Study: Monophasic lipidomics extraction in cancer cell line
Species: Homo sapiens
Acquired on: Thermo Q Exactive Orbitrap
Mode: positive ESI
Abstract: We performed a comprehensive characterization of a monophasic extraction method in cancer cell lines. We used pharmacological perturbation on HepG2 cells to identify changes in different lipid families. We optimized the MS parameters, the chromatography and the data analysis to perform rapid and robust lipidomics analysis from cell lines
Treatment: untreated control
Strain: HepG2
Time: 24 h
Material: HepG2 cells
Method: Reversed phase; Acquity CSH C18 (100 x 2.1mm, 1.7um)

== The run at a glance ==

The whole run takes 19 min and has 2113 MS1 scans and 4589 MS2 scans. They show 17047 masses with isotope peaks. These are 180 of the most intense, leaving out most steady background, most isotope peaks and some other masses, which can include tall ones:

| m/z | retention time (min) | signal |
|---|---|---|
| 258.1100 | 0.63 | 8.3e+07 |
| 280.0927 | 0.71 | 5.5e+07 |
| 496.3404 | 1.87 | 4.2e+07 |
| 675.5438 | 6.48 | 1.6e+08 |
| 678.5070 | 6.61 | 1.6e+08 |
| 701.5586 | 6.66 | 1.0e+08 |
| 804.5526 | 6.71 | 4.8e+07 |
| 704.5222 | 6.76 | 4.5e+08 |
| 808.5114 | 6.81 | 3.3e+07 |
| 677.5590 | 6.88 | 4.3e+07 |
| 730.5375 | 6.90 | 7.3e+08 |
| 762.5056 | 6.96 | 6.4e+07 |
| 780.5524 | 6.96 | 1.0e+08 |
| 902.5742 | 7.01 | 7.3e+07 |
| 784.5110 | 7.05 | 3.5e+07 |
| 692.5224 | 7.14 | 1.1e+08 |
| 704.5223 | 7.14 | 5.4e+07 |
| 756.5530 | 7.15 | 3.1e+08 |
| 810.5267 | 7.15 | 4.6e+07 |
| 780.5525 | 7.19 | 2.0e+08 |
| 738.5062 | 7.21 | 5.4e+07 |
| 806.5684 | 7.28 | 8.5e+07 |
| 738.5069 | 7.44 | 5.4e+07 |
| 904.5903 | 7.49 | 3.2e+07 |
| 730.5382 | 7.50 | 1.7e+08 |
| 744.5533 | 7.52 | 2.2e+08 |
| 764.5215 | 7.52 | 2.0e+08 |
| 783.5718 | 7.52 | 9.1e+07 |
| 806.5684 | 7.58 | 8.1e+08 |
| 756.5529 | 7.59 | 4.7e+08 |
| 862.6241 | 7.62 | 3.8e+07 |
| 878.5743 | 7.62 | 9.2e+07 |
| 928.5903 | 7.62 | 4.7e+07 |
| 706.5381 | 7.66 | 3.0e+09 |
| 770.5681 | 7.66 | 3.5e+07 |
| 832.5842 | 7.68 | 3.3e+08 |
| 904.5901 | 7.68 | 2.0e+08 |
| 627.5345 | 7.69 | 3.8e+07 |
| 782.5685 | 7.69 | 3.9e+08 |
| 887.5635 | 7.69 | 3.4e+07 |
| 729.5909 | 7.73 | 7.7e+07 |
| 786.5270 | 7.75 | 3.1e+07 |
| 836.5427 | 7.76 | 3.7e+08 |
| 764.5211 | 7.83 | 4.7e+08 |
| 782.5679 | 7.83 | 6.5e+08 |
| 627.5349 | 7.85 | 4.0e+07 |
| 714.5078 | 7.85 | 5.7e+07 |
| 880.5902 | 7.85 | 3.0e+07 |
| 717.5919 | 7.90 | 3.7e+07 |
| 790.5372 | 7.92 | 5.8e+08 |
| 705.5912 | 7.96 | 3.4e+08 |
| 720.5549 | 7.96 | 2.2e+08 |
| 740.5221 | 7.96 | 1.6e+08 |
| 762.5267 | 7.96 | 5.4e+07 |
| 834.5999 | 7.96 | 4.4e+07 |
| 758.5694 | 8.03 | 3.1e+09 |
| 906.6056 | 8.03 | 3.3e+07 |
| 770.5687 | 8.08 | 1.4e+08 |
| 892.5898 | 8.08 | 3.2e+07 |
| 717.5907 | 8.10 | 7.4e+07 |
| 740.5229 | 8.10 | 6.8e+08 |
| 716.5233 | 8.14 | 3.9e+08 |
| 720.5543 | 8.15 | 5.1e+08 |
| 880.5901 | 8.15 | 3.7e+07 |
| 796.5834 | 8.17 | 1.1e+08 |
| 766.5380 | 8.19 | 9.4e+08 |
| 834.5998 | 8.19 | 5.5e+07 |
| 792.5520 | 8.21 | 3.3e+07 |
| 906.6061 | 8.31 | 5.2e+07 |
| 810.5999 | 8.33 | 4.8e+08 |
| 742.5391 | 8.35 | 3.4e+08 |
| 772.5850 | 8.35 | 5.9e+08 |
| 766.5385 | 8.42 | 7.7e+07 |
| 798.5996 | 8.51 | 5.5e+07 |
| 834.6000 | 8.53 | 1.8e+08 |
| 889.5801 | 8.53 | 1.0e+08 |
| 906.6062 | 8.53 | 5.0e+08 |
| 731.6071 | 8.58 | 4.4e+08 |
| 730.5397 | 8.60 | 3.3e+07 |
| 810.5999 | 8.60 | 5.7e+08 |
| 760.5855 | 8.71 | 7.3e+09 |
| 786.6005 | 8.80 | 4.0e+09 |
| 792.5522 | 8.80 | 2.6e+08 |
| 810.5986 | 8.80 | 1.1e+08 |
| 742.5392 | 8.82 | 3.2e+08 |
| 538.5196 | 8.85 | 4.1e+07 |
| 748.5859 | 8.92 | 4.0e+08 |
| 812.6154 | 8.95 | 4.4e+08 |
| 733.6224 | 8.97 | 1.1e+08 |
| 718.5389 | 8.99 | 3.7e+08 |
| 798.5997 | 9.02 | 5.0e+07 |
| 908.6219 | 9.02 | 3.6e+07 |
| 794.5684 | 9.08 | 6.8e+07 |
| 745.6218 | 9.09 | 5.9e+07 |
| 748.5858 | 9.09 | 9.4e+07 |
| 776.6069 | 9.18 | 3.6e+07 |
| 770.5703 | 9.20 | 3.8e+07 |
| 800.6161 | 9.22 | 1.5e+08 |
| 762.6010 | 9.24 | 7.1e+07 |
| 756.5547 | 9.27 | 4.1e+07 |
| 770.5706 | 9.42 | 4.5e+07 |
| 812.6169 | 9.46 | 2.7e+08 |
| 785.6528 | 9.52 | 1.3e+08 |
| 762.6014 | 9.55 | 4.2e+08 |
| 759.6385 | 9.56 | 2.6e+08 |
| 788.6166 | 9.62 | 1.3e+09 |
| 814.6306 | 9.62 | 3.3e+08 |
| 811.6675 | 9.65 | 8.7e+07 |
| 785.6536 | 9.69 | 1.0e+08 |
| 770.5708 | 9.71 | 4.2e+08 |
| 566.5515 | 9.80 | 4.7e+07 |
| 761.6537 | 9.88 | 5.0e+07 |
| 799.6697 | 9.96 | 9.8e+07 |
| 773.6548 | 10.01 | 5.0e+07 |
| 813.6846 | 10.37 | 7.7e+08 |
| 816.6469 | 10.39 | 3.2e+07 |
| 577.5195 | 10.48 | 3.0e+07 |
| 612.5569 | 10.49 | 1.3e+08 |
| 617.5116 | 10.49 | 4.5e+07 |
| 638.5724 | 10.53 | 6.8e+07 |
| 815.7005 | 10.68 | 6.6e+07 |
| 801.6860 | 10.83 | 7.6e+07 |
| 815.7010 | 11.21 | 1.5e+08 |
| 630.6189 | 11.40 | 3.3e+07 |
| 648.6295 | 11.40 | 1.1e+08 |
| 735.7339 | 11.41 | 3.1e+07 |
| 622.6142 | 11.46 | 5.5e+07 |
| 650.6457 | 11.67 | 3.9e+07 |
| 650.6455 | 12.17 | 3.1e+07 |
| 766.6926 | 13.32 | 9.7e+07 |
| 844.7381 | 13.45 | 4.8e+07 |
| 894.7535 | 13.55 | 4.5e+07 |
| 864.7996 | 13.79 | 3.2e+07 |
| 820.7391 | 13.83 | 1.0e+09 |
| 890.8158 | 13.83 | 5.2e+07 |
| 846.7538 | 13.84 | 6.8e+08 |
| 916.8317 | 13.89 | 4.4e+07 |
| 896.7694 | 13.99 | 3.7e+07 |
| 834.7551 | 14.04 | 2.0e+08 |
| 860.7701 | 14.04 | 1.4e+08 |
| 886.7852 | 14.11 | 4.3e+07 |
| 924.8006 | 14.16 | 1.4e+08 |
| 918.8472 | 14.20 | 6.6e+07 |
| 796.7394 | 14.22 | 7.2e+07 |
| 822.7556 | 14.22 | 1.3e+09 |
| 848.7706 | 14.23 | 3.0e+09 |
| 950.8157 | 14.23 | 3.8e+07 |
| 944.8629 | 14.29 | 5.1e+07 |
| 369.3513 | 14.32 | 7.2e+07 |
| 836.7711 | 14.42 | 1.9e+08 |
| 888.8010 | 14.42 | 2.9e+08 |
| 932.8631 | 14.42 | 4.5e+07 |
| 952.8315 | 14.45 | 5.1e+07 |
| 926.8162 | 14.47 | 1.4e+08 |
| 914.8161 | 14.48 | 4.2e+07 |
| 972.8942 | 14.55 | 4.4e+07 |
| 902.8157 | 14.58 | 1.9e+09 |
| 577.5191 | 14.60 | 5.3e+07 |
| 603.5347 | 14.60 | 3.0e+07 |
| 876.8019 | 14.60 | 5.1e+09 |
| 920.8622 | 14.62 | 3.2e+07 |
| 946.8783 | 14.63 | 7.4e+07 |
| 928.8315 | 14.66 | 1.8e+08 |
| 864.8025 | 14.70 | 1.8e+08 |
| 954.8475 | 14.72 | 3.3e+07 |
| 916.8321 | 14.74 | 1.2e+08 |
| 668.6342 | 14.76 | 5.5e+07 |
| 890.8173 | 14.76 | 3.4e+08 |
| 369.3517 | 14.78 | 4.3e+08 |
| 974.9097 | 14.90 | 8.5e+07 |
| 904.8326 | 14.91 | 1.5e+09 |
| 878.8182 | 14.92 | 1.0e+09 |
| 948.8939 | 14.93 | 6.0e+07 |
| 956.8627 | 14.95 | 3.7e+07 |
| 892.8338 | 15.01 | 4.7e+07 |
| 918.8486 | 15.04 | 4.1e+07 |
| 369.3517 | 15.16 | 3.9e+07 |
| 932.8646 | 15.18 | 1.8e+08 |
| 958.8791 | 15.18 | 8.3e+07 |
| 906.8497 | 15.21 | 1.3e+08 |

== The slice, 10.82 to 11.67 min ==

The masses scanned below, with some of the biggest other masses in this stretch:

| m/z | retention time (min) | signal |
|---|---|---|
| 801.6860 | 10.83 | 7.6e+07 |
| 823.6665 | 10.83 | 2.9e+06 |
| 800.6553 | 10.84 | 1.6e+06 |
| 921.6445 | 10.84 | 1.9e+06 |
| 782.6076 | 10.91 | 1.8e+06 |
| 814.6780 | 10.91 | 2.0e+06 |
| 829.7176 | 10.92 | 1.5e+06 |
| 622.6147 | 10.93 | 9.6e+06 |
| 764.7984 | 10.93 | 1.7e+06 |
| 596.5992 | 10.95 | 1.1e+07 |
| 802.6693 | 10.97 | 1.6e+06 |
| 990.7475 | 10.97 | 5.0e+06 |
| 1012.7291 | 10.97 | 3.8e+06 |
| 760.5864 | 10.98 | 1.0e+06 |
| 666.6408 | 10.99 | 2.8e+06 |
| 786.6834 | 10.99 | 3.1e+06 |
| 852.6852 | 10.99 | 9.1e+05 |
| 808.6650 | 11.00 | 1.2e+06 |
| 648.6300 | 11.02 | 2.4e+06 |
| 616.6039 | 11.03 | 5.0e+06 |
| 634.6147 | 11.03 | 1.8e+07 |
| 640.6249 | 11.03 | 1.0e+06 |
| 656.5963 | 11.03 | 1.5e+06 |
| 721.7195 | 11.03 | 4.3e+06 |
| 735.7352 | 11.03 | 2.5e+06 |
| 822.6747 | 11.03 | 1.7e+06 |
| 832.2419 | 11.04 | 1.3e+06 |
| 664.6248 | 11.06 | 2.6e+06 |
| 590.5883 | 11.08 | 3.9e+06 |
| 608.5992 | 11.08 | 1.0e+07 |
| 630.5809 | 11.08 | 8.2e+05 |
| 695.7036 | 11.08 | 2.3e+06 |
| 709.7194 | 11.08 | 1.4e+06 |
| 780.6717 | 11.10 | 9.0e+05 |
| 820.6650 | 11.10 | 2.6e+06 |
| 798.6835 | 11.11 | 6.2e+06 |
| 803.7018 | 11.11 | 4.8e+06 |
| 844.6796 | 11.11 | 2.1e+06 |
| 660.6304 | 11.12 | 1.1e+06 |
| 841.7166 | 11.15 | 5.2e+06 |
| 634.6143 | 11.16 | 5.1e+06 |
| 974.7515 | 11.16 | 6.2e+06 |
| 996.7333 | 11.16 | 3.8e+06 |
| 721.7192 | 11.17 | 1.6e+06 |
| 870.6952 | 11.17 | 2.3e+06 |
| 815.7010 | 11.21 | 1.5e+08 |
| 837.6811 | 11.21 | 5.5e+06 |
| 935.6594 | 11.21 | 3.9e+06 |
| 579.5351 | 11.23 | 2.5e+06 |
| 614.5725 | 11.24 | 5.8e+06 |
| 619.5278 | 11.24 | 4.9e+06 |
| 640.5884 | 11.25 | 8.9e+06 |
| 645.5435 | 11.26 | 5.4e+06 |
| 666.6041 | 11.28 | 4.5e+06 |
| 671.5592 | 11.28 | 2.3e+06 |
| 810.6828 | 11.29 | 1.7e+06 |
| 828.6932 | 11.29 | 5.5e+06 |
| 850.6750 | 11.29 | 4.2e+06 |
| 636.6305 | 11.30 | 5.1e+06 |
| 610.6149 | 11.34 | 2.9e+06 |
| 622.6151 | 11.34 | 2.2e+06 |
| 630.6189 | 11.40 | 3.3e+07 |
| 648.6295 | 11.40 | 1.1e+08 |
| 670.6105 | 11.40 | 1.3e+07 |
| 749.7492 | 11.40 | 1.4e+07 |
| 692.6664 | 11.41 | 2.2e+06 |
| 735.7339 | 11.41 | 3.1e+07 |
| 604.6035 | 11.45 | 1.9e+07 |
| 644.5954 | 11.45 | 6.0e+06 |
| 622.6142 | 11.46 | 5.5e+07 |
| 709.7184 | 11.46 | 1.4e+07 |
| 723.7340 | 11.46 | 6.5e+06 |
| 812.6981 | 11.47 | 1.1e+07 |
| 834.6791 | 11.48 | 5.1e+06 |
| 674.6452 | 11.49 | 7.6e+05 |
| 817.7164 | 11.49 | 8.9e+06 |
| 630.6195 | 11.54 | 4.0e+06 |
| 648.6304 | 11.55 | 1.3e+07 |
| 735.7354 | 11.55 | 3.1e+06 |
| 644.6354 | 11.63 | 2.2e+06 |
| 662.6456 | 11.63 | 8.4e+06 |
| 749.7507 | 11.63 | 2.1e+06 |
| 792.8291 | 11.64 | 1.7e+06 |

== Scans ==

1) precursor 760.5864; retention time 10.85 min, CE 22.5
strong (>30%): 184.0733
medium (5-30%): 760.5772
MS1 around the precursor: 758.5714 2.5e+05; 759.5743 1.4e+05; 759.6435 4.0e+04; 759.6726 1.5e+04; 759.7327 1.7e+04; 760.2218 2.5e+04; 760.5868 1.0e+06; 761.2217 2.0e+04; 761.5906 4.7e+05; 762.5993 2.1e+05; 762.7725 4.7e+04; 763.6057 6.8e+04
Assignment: phosphatidylcholine; PC 34:1; C42H82NO8P; [M+H]+. Only the total of carbons and double bonds is known.

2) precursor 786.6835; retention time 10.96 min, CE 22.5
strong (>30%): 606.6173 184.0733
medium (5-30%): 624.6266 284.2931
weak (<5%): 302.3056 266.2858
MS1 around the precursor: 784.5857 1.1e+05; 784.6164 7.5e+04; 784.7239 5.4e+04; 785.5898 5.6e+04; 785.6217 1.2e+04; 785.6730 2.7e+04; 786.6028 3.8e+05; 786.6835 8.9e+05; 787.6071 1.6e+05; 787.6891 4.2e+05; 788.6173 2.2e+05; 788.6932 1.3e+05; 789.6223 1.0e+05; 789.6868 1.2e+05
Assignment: The precursor loses C6H10O5 (an anhydrohexose) to 624.6266, C6H12O6 (a hexose) to 606.6173. [M+H]+ of HexCer 40:0;O2, C46H91NO8; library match, given at the level the spectrum supports.

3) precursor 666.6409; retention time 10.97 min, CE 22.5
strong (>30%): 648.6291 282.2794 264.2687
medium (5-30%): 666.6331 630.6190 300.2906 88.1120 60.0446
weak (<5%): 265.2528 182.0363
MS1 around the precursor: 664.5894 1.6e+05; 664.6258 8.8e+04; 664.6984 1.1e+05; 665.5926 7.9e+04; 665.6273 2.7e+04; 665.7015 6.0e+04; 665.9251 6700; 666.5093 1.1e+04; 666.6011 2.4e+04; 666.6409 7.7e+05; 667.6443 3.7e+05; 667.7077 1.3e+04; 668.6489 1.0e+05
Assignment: A weak lead: Cer 42:1;O3, C42H83NO4, [M+H]+.

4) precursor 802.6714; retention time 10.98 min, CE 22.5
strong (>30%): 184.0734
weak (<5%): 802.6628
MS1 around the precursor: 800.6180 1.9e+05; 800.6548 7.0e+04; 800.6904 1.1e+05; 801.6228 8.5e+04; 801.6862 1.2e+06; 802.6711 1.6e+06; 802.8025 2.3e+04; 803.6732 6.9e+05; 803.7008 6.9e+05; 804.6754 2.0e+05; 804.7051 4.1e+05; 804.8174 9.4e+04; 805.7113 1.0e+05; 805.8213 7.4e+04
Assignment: Lipid: PC O-38:1 (C46H92NO7P, [M+H]+). Sum composition; the individual chains are not resolved.

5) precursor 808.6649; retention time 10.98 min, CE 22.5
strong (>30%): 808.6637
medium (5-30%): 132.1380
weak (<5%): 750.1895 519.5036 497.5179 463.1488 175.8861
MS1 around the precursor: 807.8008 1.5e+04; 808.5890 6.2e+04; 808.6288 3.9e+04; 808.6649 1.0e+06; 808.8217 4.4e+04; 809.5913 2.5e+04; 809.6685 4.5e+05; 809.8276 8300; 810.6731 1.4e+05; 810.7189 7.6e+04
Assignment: Probably HexCer 40:0;O2, C46H91NO8, as [M+Na]+. Another ion of the same compound would help confirm this.

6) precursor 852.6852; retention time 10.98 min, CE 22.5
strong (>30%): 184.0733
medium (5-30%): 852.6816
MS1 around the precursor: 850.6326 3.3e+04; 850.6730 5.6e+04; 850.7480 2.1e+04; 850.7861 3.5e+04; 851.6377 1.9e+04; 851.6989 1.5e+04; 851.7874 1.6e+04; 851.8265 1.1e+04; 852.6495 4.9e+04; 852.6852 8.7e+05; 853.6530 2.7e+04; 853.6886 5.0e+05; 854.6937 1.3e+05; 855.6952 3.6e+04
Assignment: Lipid: PC O-42:4 (C50H94NO7P, [M+H]+).

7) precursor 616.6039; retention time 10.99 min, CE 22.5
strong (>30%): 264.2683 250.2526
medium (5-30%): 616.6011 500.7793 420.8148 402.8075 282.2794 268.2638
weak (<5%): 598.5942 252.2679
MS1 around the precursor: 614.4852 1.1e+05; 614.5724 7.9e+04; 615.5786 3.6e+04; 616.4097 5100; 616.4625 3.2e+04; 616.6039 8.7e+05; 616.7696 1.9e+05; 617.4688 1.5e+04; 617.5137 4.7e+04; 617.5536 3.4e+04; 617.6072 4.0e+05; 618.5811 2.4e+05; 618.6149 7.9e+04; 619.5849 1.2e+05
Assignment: Composition C41H78NO2+; not identified further.

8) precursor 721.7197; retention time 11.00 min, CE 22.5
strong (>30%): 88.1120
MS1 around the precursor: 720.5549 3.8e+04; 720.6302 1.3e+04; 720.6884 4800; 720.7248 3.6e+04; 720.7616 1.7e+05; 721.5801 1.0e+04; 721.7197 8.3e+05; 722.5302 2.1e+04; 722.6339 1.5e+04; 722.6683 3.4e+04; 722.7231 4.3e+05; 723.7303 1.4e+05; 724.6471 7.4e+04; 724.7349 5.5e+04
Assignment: Candidate ion formulas, none certain: C46H93N2O3+, score 0.40. By mass alone: 88.1120 C5H14N+.

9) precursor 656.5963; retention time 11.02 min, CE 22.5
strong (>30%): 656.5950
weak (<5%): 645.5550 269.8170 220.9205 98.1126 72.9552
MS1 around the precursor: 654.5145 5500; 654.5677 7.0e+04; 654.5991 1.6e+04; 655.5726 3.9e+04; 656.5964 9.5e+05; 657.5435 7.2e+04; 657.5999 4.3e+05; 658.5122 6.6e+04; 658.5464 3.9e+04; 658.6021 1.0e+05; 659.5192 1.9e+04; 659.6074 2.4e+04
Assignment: Composition C41H79NNaO3+; not identified further. Another ion of the same compound would help confirm this.

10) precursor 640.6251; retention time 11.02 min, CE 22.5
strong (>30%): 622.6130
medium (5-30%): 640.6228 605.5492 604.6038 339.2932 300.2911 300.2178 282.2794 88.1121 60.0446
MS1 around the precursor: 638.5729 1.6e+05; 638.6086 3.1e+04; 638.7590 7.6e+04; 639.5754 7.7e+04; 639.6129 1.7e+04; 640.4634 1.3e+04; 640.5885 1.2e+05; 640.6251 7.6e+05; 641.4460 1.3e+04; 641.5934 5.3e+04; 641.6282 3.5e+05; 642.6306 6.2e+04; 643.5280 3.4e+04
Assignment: Probably Cer 40:0;O3, C40H81NO4, as [M+H]+.

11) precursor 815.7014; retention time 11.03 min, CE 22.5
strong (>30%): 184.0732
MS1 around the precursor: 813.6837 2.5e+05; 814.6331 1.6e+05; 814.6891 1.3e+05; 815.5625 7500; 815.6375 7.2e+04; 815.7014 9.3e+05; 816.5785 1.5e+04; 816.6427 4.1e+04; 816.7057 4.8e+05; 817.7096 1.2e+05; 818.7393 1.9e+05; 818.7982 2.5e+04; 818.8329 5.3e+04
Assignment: Ion C47H96N2O6P+, likely [M+H]+ of C47H95N2O6P; structure open.

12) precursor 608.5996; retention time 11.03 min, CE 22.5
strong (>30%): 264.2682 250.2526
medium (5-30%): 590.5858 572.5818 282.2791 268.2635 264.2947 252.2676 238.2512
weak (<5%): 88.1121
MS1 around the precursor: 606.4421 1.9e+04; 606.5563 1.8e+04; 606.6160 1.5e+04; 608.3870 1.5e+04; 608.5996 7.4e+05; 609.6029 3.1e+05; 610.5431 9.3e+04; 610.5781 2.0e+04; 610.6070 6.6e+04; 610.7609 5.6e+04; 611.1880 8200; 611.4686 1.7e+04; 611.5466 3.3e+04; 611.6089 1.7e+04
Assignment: Fragments are those of a ceramide. Mass fits Cer 39:1;O2, C39H77NO3, as [M+H]+.

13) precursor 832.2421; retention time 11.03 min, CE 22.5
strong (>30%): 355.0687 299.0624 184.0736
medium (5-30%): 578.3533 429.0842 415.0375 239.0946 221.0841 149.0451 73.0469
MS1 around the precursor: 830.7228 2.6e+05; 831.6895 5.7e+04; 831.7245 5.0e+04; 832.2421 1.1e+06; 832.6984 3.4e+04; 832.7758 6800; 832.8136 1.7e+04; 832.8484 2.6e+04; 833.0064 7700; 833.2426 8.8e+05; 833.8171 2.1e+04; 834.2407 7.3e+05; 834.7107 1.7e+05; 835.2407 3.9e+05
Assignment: Likely siloxane background ion.

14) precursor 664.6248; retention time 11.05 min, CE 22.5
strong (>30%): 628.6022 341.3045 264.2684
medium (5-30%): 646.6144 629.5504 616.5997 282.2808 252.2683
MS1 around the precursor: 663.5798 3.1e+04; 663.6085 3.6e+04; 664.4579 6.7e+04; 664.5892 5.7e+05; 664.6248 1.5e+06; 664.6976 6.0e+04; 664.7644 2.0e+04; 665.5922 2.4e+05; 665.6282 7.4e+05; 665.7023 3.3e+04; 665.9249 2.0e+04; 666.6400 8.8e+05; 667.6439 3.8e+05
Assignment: Fragments: 646.6144 C42H80NO3+, 628.6022 C42H78NO2+, 616.5997 C41H78NO2+, 341.3045 C21H41O3+, 264.2684 C18H34N+, 252.2683 C17H34N+. Ion C42H82NO4+, likely [M+H]+ of C42H81NO4; structure open.

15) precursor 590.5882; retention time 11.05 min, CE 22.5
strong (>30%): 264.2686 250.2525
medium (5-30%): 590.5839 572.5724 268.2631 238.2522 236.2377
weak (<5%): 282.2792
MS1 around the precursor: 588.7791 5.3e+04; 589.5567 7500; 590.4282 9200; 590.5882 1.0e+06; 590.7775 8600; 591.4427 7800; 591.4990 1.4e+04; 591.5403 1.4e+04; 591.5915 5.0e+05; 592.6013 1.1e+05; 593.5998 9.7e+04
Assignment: Appears at about the same time as scan 12, and together they fit one molecule, C39H77NO3, as [M+H]+ there and [M+H-H2O]+ here. The ion is then C39H76NO2+.

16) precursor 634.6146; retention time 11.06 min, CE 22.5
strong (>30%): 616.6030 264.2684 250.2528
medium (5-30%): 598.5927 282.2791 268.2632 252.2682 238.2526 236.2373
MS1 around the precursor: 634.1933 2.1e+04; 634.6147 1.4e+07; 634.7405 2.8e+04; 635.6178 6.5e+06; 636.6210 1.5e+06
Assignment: Level 3: Cer 41:2;O2 | C41H79NO3 | [M+H]+. Sum composition; the individual chains are not resolved.

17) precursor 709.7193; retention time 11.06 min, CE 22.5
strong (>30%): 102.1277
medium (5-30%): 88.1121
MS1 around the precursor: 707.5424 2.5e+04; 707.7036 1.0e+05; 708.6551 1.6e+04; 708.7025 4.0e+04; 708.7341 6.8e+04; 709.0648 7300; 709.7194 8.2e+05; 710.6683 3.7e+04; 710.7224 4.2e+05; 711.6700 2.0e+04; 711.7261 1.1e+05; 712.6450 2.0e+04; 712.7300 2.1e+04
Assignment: Candidate ion formulas, none certain: C45H93N2O3+, score 0.56. Top candidate: [M+H]+ of C45H92N2O3. By mass alone: 102.1277 C6H16N+, 88.1121 C5H14N+.

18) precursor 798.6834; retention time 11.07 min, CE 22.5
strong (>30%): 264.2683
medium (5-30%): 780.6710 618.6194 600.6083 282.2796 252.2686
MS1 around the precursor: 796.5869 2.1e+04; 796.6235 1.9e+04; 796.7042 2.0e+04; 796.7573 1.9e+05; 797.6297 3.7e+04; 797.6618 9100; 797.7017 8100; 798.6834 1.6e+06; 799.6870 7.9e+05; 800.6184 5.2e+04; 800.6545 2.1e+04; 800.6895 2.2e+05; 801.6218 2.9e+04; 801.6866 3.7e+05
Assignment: [M+H]+ of HexCer 18:1;O2/23:0, C47H91NO8 (rule-based lipid annotation).

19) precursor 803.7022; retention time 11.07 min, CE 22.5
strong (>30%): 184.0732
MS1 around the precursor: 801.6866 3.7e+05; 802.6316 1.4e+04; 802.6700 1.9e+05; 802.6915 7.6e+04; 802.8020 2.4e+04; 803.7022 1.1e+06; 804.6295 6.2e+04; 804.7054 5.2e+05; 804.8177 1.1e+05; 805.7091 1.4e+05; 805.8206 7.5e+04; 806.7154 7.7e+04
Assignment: SM 41:0;O2, C46H95N2O6P, [M+H]+; sphingomyelin by its class-specific fragments.

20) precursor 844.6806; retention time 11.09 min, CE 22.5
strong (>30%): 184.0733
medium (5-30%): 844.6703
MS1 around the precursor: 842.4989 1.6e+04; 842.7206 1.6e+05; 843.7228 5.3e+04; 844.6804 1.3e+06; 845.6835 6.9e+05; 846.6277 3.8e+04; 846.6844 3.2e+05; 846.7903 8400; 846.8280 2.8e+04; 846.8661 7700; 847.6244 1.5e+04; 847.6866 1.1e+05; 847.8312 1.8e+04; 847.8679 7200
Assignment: Fragments are those of a phosphatidylcholine. Mass fits PC 40:1, C48H94NO8P, as [M+H]+. Sum composition; the individual chains are not resolved.

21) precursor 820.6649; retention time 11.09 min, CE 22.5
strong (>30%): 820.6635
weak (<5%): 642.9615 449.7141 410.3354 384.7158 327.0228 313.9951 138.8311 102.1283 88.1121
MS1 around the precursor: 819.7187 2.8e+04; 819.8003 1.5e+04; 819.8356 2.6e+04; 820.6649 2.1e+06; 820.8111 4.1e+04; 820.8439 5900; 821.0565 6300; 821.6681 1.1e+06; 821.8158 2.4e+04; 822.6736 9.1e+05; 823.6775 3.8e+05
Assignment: Appears at about the same time as scan 18, and the two masses fit one molecule, C47H91NO8, as [M+H]+ there and [M+Na]+ here. So this ion is probably C47H91NNaO8+.

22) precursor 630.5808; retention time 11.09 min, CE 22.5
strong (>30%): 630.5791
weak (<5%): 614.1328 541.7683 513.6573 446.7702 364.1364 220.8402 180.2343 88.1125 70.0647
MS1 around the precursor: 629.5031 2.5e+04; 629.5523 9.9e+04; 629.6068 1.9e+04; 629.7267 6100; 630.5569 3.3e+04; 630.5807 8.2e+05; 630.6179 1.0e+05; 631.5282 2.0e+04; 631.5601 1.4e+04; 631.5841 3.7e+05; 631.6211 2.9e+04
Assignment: Appears at about the same time as scan 12, and together they fit one molecule, C39H77NO3, as [M+H]+ there and [M+Na]+ here. So this ion is probably C39H77NNaO3+.

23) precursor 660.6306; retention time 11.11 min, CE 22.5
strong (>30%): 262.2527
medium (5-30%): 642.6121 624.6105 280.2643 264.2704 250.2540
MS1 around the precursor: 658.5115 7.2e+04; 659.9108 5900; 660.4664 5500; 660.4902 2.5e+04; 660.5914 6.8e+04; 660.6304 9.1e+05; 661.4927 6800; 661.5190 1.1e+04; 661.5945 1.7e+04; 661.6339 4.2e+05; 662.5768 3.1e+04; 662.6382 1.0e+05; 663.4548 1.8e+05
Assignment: Assigned product ions: 624.6105 C43H78NO+, 280.2643 C18H34NO+, 262.2527 C18H32N+. A weak lead: Cer 43:3;O2, C43H81NO3, [M+H]+.

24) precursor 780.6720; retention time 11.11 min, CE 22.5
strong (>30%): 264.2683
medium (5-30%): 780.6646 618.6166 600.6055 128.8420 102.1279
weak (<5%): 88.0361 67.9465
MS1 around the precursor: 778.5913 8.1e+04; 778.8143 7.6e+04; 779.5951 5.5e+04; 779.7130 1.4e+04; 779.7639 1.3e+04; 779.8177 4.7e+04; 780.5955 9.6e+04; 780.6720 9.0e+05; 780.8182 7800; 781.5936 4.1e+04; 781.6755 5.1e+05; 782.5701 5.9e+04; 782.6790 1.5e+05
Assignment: Appears at about the same time as scan 18, and the two masses fit one molecule, C47H91NO8, as [M+H]+ there and [M+H-H2O]+ here. The ion is then C47H90NO7+.

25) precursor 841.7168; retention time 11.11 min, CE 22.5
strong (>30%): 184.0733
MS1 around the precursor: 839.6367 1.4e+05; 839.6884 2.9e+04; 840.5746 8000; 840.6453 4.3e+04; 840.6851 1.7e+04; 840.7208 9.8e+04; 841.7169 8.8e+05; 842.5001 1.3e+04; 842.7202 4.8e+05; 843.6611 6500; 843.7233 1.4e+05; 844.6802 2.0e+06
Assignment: Fragments are those of a sphingomyelin. Mass fits SM 44:2;O2, C49H97N2O6P, as [M+H]+. Only the total of carbons and double bonds is known.

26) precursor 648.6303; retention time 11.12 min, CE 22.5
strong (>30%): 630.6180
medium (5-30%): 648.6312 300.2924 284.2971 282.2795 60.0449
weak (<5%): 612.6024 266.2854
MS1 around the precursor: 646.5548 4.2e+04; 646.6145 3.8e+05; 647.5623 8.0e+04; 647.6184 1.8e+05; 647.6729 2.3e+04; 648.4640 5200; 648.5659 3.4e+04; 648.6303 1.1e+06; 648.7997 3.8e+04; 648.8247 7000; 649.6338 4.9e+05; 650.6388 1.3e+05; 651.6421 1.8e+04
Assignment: A weak lead: Cer 42:2;O2, C42H81NO3, [M+H]+.

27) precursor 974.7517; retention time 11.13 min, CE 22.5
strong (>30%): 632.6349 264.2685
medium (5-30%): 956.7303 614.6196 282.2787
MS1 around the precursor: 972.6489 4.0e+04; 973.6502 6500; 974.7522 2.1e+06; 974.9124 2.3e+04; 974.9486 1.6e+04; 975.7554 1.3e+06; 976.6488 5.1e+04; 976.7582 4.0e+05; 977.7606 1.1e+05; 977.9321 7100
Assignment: Ion C54H104NO13+, likely [M+H]+ of C54H103NO13; structure open.

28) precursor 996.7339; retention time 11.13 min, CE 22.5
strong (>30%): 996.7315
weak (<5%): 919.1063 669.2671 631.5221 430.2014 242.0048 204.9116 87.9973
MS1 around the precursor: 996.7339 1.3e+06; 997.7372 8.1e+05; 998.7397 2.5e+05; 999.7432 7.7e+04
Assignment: Comes out with scan 27, and together they fit one molecule, C54H103NO13, as [M+H]+ there and [M+Na]+ here. The ion is then C54H103NNaO13+.

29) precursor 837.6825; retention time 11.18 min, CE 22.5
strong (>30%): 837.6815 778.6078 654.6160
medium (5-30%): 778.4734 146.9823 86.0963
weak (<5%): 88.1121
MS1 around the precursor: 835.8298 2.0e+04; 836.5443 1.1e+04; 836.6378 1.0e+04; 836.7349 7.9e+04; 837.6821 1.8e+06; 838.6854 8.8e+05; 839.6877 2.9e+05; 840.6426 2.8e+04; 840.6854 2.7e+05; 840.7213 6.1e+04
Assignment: Elutes with scan 11, and together they fit one molecule, C47H95N2O6P, as [M+H]+ there and [M+Na]+ here. Assigned ions: 778.6078 C44H86NNaO6P+, 146.9823 C2H5NaO4P+, 86.0963 C5H12N+. Probably SM 42:1;O2, C47H95N2O6P, as [M+Na]+.

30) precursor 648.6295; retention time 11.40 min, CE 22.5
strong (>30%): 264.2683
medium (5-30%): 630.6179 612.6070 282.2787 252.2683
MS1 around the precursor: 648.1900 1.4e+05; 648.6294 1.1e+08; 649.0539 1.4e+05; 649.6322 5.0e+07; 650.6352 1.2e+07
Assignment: Cer 18:1;O2/24:1, C42H81NO3, [M+H]+; ceramide by its class-specific fragments.

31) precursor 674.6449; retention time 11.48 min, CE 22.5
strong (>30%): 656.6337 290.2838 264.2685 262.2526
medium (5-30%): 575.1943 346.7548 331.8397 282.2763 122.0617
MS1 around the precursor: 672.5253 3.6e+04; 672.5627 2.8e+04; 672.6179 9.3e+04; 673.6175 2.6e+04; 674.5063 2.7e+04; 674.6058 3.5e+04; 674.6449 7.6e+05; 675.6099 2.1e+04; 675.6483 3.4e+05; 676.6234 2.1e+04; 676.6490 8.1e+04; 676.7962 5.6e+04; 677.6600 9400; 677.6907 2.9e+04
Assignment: A weak lead: Cer 44:3;O2, C44H83NO3, [M+H]+.

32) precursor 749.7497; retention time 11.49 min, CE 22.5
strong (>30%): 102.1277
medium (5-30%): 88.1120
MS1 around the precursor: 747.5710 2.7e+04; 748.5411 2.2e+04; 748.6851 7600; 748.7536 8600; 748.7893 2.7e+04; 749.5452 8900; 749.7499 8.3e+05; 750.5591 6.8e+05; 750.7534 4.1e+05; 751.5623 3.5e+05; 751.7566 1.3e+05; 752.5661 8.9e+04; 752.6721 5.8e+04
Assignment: Candidate ion formulas, none certain: C48H97N2O3+, score 0.20. By mass alone: 102.1277 C6H16N+, 88.1120 C5H14N+.

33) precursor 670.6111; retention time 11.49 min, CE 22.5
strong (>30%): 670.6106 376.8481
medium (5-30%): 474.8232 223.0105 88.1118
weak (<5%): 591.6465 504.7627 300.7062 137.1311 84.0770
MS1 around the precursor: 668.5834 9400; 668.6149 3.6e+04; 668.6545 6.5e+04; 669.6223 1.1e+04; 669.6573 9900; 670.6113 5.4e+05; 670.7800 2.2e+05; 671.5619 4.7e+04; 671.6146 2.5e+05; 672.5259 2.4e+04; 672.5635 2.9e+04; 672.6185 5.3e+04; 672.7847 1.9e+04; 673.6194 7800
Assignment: Comes out with scan 30, and the two masses fit one molecule, C42H81NO3, as [M+H]+ there and [M+Na]+ here. So this ion is probably C42H81NNaO3+.

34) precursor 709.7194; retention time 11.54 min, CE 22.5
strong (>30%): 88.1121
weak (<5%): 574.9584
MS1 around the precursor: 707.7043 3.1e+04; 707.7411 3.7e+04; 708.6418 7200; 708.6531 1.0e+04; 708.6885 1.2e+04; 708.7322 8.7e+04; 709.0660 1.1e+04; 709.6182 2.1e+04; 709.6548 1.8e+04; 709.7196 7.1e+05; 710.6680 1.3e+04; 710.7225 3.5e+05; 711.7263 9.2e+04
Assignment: Candidate ion formulas, none certain: C45H93N2O3+, score 0.19. By mass alone: 88.1121 C5H14N+.

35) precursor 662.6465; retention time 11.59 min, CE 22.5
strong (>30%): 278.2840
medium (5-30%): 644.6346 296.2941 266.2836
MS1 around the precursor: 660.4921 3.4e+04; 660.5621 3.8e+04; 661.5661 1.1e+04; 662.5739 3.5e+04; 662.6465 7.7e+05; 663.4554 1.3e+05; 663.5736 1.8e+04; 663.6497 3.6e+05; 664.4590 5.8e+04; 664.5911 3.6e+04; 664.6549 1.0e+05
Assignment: Assigned product ions: 644.6346 C43H82NO2+, 296.2941 C19H38NO+, 278.2840 C19H36N+, 266.2836 C18H36N+. A weak lead: Cer 43:2;O2, C43H83NO3, [M+H]+.

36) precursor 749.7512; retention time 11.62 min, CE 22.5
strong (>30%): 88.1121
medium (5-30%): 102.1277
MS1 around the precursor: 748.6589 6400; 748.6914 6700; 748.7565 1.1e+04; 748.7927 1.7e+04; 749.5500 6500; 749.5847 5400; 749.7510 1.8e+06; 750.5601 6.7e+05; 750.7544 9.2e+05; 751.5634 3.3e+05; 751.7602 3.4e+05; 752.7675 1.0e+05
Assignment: Candidate ion formulas, none certain: C48H97N2O3+, score 0.18. By mass alone: 102.1277 C6H16N+, 88.1121 C5H14N+.

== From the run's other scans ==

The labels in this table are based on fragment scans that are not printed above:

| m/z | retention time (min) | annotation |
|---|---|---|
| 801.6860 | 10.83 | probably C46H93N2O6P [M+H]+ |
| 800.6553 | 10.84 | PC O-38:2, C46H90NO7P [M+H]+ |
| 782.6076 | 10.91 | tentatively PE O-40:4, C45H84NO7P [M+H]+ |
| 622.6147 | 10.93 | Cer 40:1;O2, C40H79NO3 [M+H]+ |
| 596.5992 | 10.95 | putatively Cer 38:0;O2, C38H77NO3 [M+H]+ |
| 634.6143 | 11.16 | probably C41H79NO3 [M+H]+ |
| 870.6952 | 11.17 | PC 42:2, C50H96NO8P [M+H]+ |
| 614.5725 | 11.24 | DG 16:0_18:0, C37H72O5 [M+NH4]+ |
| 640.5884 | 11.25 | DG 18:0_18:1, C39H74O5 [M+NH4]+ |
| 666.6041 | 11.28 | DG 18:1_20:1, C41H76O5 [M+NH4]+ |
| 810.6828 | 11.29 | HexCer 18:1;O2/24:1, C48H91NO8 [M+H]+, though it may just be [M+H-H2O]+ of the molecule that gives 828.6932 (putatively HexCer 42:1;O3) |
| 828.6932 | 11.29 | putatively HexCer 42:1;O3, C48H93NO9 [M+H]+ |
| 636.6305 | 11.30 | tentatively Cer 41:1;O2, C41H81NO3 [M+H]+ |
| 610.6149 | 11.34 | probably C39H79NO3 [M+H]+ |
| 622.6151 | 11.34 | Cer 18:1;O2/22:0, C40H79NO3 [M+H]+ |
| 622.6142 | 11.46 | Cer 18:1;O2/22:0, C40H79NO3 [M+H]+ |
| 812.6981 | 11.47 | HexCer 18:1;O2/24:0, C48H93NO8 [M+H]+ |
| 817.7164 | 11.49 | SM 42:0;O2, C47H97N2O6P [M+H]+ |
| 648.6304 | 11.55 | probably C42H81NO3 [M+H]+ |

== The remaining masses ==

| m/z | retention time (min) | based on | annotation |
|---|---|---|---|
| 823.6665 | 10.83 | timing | probably [M+Na]+ of the molecule that gives 801.6860 (C46H93N2O6P) |
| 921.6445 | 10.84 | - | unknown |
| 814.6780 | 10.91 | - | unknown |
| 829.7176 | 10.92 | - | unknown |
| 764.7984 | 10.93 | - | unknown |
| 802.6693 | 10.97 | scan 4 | PC O-38:1, C46H92NO7P [M+H]+ |
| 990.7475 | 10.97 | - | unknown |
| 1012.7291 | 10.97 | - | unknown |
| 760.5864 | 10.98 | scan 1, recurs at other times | PC 34:1, C42H82NO8P [M+H]+ (perhaps background, or a peak's tail) |
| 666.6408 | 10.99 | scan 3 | tentatively Cer 42:1;O3, C42H83NO4 [M+H]+ |
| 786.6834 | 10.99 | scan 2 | putatively HexCer 40:0;O2, C46H91NO8 [M+H]+ |
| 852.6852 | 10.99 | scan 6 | PC O-42:4, C50H94NO7P [M+H]+ |
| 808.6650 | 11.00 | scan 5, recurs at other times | likely HexCer 40:0;O2, C46H91NO8 [M+Na]+ (perhaps background, or a peak's tail) |
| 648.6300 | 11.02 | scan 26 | tentatively Cer 42:2;O2, C42H81NO3 [M+H]+ |
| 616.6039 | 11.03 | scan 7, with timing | probably [M+H-H2O]+ of the molecule that gives 634.6147 (Cer 41:2;O2) |
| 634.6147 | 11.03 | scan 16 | Cer 41:2;O2, C41H79NO3 [M+H]+ |
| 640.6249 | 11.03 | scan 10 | likely Cer 40:0;O3, C40H81NO4 [M+H]+ |
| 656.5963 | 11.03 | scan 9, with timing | probably [M+Na]+ of the molecule that gives 634.6147 (Cer 41:2;O2) |
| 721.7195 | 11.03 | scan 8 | unknown |
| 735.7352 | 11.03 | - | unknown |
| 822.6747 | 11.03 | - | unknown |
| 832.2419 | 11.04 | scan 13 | probably a siloxane background ion |
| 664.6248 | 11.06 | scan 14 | probably C42H81NO4 [M+H]+ |
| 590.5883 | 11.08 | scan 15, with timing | probably [M+H-H2O]+ of the molecule that gives 608.5992 (Cer 39:1;O2) |
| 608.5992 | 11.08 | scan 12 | Cer 39:1;O2, C39H77NO3 [M+H]+ |
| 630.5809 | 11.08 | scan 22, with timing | probably [M+Na]+ of the molecule that gives 608.5992 (Cer 39:1;O2) |
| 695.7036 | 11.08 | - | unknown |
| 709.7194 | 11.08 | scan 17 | unknown |
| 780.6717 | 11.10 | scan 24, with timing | probably [M+H-H2O]+ of the molecule that gives 798.6835 (HexCer 18:1;O2/23:0) |
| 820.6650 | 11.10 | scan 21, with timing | probably [M+Na]+ of the molecule that gives 798.6835 (HexCer 18:1;O2/23:0) |
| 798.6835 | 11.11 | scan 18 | HexCer 18:1;O2/23:0, C47H91NO8 [M+H]+ |
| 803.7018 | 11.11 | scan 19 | SM 41:0;O2, C46H95N2O6P [M+H]+ |
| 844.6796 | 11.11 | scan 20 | PC 40:1, C48H94NO8P [M+H]+ |
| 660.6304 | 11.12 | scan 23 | tentatively Cer 43:3;O2, C43H81NO3 [M+H]+ |
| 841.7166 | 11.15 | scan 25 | SM 44:2;O2, C49H97N2O6P [M+H]+ |
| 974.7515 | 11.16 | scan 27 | probably C54H103NO13 [M+H]+ |
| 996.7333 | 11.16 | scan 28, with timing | probably [M+Na]+ of the molecule that gives 974.7515 (C54H103NO13) |
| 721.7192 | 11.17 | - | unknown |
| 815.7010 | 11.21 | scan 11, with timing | probably [M+H]+ of the molecule that gives 837.6811 (likely SM 42:1;O2) |
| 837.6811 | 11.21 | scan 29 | likely SM 42:1;O2, C47H95N2O6P [M+Na]+ |
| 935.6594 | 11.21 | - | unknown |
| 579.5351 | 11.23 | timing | probably [M+H-H2O]+ of the molecule that gives 614.5725 (DG 16:0_18:0) |
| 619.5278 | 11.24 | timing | probably [M+Na]+ of the molecule that gives 614.5725 (DG 16:0_18:0) |
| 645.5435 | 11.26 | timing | probably [M+Na]+ of the molecule that gives 640.5884 (DG 18:0_18:1) |
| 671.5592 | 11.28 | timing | probably [M+Na]+ of the molecule that gives 666.6041 (DG 18:1_20:1) |
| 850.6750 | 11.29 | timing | probably [M+Na]+ of the molecule that gives 828.6932 (putatively HexCer 42:1;O3) |
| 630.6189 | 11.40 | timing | probably [M+H-H2O]+ of the molecule that gives 648.6295 (Cer 18:1;O2/24:1) |
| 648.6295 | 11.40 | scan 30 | Cer 18:1;O2/24:1, C42H81NO3 [M+H]+ |
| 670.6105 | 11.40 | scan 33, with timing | probably [M+Na]+ of the molecule that gives 648.6295 (Cer 18:1;O2/24:1) |
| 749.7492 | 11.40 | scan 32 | unknown |
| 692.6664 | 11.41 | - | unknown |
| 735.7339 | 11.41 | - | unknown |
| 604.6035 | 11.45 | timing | probably [M+H-H2O]+ of the molecule that gives 622.6142 (Cer 18:1;O2/22:0) |
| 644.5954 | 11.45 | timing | probably [M+Na]+ of the molecule that gives 622.6142 (Cer 18:1;O2/22:0) |
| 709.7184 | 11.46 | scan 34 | unknown |
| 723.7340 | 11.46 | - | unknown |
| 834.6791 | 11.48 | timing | probably [M+Na]+ of the molecule that gives 812.6981 (HexCer 18:1;O2/24:0) |
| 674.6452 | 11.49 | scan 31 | tentatively Cer 44:3;O2, C44H83NO3 [M+H]+ |
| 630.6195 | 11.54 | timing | probably [M+H-H2O]+ of the molecule that gives 648.6304 (C42H81NO3) |
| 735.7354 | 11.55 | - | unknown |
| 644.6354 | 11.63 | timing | probably [M+H-H2O]+ of the molecule that gives 662.6456 (tentatively Cer 43:2;O2) |
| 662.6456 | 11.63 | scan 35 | tentatively Cer 43:2;O2, C43H83NO3 [M+H]+ |
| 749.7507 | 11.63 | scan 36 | unknown |
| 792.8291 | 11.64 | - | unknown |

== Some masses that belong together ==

- At 10.83 min, 2 masses probably come from one molecule, C46H93N2O6P: 801.6860 [M+H]+ and 823.6665 [M+Na]+.
- At 11.03 min, 3 masses probably come from one molecule, Cer 41:2;O2 (C41H79NO3): 634.6147 [M+H]+, 656.5963 [M+Na]+ and 616.6039 [M+H-H2O]+.
- At 11.08 min, 3 masses probably come from one molecule, Cer 39:1;O2 (C39H77NO3): 608.5992 [M+H]+, 630.5809 [M+Na]+ and 590.5883 [M+H-H2O]+.
- At 11.11 min, 3 masses probably come from one molecule, HexCer 18:1;O2/23:0 (C47H91NO8): 798.6835 [M+H]+, 820.6650 [M+Na]+ and 780.6717 [M+H-H2O]+.
- At 11.16 min, 2 masses probably come from one molecule, C54H103NO13: 974.7515 [M+H]+ and 996.7333 [M+Na]+.
- At 11.21 min, 2 masses probably come from one molecule, likely SM 42:1;O2 (C47H95N2O6P): 837.6811 [M+Na]+ and 815.7010 [M+H]+.
- At 11.24 min, 3 masses probably come from one molecule, DG 16:0_18:0 (C37H72O5): 614.5725 [M+NH4]+, 619.5278 [M+Na]+ and 579.5351 [M+H-H2O]+.
- At 11.25 min, 2 masses probably come from one molecule, DG 18:0_18:1 (C39H74O5): 640.5884 [M+NH4]+ and 645.5435 [M+Na]+.
- At 11.28 min, 2 masses probably come from one molecule, DG 18:1_20:1 (C41H76O5): 666.6041 [M+NH4]+ and 671.5592 [M+Na]+.
- At 11.29 min, 2 masses probably come from one molecule, putatively HexCer 42:1;O3 (C48H93NO9): 828.6932 [M+H]+ and 850.6750 [M+Na]+.
- At 11.40 min, 3 masses probably come from one molecule, Cer 18:1;O2/24:1 (C42H81NO3): 648.6295 [M+H]+, 670.6105 [M+Na]+ and 630.6189 [M+H-H2O]+.
- At 11.46 min, 3 masses probably come from one molecule, Cer 18:1;O2/22:0 (C40H79NO3): 622.6142 [M+H]+, 644.5954 [M+Na]+ and 604.6035 [M+H-H2O]+.
- At 11.47 min, 2 masses probably come from one molecule, HexCer 18:1;O2/24:0 (C48H93NO8): 812.6981 [M+H]+ and 834.6791 [M+Na]+.
- At 11.55 min, 2 masses probably come from one molecule, C42H81NO3: 648.6304 [M+H]+ and 630.6195 [M+H-H2O]+.
- At 11.63 min, 2 masses probably come from one molecule, tentatively Cer 43:2;O2 (C43H83NO3): 662.6456 [M+H]+ and 644.6354 [M+H-H2O]+.